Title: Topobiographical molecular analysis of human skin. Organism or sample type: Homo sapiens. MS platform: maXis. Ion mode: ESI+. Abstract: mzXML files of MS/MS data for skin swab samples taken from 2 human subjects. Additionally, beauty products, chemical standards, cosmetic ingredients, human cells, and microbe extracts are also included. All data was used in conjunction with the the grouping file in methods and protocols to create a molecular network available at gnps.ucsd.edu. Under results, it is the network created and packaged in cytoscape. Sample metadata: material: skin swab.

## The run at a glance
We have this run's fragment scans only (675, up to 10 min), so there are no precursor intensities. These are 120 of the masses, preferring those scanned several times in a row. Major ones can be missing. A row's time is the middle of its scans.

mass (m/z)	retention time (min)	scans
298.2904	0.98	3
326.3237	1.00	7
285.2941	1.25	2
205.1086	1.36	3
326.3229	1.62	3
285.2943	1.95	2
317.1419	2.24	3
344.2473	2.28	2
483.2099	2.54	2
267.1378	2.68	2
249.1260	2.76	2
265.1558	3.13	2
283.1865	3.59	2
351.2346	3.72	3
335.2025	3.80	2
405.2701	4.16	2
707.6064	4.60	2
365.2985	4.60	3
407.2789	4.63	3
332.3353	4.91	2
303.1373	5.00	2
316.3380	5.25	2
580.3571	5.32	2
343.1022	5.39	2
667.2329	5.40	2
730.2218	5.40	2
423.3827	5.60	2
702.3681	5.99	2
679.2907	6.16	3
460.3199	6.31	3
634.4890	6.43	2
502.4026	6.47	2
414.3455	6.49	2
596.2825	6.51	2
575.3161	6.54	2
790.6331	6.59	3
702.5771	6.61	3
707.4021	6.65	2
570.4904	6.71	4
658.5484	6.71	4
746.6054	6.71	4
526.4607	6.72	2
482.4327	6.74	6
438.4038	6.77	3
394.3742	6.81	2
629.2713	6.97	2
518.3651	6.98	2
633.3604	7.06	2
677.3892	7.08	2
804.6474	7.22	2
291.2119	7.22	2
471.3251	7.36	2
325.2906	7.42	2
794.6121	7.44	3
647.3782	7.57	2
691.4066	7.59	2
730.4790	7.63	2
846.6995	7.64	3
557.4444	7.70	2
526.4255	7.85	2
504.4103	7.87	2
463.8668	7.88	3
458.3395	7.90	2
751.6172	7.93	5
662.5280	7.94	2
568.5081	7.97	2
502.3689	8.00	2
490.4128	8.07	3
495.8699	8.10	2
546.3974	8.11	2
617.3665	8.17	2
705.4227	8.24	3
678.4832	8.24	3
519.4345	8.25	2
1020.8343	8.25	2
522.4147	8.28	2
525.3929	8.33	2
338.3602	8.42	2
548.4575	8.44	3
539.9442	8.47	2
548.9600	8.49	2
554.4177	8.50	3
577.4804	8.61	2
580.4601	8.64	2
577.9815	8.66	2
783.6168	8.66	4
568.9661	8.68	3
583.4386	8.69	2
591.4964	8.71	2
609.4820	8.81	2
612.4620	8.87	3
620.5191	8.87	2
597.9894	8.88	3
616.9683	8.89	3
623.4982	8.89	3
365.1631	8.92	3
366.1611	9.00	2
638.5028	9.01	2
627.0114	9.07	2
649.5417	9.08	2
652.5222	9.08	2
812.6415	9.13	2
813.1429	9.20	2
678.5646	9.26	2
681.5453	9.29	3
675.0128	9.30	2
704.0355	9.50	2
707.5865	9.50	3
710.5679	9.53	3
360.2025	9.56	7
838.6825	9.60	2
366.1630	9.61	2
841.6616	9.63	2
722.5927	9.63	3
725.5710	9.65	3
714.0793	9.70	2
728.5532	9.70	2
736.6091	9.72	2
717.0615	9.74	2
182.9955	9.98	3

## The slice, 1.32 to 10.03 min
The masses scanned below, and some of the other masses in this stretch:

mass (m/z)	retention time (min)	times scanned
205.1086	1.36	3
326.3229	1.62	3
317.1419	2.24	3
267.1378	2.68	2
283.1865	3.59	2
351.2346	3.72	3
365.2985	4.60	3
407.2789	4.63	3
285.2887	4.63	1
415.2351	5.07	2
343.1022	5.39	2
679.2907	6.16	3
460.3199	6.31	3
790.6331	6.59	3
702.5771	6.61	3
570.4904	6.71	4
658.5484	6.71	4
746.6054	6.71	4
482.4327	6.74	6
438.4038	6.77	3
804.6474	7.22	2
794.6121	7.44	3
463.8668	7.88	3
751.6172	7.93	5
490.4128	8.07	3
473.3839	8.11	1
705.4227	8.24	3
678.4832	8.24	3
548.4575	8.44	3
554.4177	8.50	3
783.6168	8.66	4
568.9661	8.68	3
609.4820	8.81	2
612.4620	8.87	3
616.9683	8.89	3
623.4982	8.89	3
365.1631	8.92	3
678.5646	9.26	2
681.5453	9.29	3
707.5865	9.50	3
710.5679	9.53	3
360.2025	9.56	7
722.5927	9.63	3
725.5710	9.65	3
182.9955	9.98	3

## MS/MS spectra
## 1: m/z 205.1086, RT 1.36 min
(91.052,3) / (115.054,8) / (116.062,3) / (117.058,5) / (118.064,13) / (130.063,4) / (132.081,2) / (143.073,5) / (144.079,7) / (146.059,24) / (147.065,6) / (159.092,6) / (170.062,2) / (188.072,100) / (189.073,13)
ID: Probably not a sample metabolite as such: calcium adduct ion, CaC6H19N3O2+. This scan alone may not settle the call. Confidence 0.62.

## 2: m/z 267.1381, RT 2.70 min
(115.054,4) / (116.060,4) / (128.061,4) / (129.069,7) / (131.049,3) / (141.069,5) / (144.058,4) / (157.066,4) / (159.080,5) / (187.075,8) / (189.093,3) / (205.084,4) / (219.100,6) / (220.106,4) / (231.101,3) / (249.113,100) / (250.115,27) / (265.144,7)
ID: Reads as metal adduct ion. Confidence 0.64.

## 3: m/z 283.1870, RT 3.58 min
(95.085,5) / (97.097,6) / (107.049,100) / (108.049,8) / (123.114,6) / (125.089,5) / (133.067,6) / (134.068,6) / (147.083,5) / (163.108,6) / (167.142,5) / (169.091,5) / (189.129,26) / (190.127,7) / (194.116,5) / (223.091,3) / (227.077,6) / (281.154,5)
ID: Ion formula probably C16H27O4+. This scan alone may not settle the call. Confidence 0.57.
Peaks:
95.085 C7H11+
107.049 C7H7O+
167.142 C11H19O+

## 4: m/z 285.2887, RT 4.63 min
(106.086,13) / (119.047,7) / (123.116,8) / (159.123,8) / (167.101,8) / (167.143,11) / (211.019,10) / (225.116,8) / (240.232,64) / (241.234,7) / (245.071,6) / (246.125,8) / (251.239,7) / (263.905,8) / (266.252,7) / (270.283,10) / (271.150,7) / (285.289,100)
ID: Ion formula probably C17H37N2O+. This scan alone may not settle the call.

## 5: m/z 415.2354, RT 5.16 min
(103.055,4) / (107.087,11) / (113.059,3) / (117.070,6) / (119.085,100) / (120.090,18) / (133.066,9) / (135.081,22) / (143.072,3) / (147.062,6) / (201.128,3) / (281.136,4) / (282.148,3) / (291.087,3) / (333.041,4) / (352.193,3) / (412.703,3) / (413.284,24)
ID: Ion formula probably C27H31N2O2+. This scan alone may not settle the call. Confidence 0.68.
Peaks:
117.070 C9H9+
119.085 C9H11+
135.081 C9H11O+

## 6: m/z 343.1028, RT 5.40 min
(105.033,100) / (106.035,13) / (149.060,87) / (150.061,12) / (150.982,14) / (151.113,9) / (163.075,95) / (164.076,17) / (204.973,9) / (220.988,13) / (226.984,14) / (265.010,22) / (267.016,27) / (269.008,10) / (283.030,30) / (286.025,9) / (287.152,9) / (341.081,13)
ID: Probably not a sample metabolite as such: calcium adduct ion, CaC18H23O2S+. Confidence 0.55.

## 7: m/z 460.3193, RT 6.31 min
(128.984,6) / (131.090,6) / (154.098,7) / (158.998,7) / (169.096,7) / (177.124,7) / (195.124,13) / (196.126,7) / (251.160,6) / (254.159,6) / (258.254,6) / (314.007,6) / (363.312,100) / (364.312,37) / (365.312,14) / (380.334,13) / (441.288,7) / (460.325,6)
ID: Ion formula probably C22H47NNaO7+. Another ion of the same compound would help confirm this. Confidence 0.89.
Peaks:
254.159 C10H24NO6+
363.312 C20H43O5+ (loss of C2H4NNaO2)
460.325 precursor

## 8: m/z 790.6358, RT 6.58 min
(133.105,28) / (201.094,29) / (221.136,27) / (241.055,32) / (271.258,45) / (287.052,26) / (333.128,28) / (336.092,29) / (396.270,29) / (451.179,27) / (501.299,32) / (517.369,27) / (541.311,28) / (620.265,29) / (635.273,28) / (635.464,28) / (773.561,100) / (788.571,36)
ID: Ion formula probably C44H89NO8P+. This scan alone may not settle the call.

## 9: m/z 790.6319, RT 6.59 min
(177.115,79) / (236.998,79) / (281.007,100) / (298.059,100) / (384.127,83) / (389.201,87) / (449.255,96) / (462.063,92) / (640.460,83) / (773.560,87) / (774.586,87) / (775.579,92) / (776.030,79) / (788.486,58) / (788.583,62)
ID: Ion formula C44H89NO8P+; adduct and structure open.

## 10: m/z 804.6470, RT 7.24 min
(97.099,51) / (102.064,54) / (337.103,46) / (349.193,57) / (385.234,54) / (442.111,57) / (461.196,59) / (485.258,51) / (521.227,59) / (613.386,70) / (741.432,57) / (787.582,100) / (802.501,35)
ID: Ion formula probably C45H91NO8P+.

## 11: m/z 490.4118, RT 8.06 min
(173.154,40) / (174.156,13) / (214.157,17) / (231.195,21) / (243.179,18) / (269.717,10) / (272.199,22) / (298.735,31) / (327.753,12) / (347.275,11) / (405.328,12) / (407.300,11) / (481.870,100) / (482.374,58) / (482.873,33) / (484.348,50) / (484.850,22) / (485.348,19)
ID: Ion formula probably C27H56NO6+. This scan alone may not settle the call. Much of the strong signal is not assigned to this ion.

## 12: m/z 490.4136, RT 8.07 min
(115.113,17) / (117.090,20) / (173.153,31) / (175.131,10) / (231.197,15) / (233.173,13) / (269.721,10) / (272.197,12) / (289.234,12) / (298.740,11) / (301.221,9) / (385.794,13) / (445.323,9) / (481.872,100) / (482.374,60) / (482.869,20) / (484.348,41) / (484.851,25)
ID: Ion formula probably C27H56NO6+. This scan alone may not settle the call. Much of the strong signal is not assigned to this ion.

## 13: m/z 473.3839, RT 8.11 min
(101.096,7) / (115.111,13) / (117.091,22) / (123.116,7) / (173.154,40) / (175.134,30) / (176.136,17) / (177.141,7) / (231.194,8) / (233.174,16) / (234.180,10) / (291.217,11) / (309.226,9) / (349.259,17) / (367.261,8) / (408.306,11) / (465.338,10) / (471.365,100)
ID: Ion formula probably C27H53O6+. Confidence 0.51.
Peaks:
101.096 C6H13O+
115.111 C7H15O+
117.091 C6H13O2+
123.116 C9H15+
173.154 C10H21O2+
175.134 C9H19O3+
231.194 C13H27O3+
233.174 C12H25O4+
291.217 C15H31O5+
309.226 C15H33O6+
349.259 C18H37O6+

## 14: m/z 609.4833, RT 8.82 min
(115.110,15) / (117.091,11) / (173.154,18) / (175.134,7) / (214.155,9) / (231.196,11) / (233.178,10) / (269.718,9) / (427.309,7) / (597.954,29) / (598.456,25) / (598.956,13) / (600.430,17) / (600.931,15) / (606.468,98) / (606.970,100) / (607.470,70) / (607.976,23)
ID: Ion formula probably C35H65N2O6+. Another ion of the same compound would help confirm this.

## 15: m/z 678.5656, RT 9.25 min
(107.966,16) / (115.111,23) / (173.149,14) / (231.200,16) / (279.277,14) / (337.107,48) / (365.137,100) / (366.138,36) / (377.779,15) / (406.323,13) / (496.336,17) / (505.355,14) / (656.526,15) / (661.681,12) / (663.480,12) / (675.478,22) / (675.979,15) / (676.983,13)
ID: Ion formula probably C41H76NO6+.

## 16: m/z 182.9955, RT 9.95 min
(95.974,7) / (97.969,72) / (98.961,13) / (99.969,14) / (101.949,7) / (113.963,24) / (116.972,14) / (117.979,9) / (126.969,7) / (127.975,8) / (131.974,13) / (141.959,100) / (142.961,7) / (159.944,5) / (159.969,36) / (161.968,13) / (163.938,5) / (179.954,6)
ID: Reads as inorganic or metal-containing ion. Confidence 0.80.

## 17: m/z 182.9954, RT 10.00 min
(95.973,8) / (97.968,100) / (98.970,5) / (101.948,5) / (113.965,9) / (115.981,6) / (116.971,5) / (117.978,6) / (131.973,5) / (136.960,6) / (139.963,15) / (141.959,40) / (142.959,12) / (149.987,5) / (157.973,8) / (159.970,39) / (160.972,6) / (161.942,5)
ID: Reads as inorganic or metal-containing ion. Confidence 0.80.

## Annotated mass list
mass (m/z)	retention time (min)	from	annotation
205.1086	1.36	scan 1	probably a calcium adduct ion
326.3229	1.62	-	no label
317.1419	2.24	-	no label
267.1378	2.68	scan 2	probably a metal adduct ion
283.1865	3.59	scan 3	tentatively C16H27O4+
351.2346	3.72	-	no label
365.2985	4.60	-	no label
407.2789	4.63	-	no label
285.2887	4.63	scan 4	tentatively C17H37N2O+
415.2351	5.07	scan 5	tentatively C27H31N2O2+
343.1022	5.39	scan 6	probably a calcium adduct ion
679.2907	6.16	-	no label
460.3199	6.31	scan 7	tentatively C22H47NNaO7+
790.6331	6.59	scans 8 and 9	tentatively C44H89NO8P+
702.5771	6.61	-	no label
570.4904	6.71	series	likely a PEG-type polymer or detergent, in a series 44.026 Da apart in neutral mass
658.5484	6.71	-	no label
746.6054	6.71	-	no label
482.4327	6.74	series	likely a PEG-type polymer or detergent, in a series 44.026 Da apart in neutral mass
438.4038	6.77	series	likely a PEG-type polymer or detergent, in a series 44.026 Da apart in neutral mass
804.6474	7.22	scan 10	tentatively C45H91NO8P+
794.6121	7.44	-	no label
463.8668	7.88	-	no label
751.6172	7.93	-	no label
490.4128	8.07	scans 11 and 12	tentatively C27H56NO6+ (the spectrum may be mixed)
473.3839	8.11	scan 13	tentatively C27H53O6+
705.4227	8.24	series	likely a PEG-type polymer or detergent, in a series 44.026 Da apart in neutral mass
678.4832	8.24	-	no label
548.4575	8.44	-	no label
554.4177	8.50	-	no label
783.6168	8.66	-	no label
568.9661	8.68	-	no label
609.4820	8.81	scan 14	tentatively C35H65N2O6+
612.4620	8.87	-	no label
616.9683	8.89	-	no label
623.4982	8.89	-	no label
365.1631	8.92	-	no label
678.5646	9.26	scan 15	tentatively C41H76NO6+
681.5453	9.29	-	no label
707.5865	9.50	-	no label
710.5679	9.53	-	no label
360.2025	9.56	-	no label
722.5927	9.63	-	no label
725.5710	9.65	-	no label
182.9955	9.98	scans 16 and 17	probably an inorganic or metal-containing ion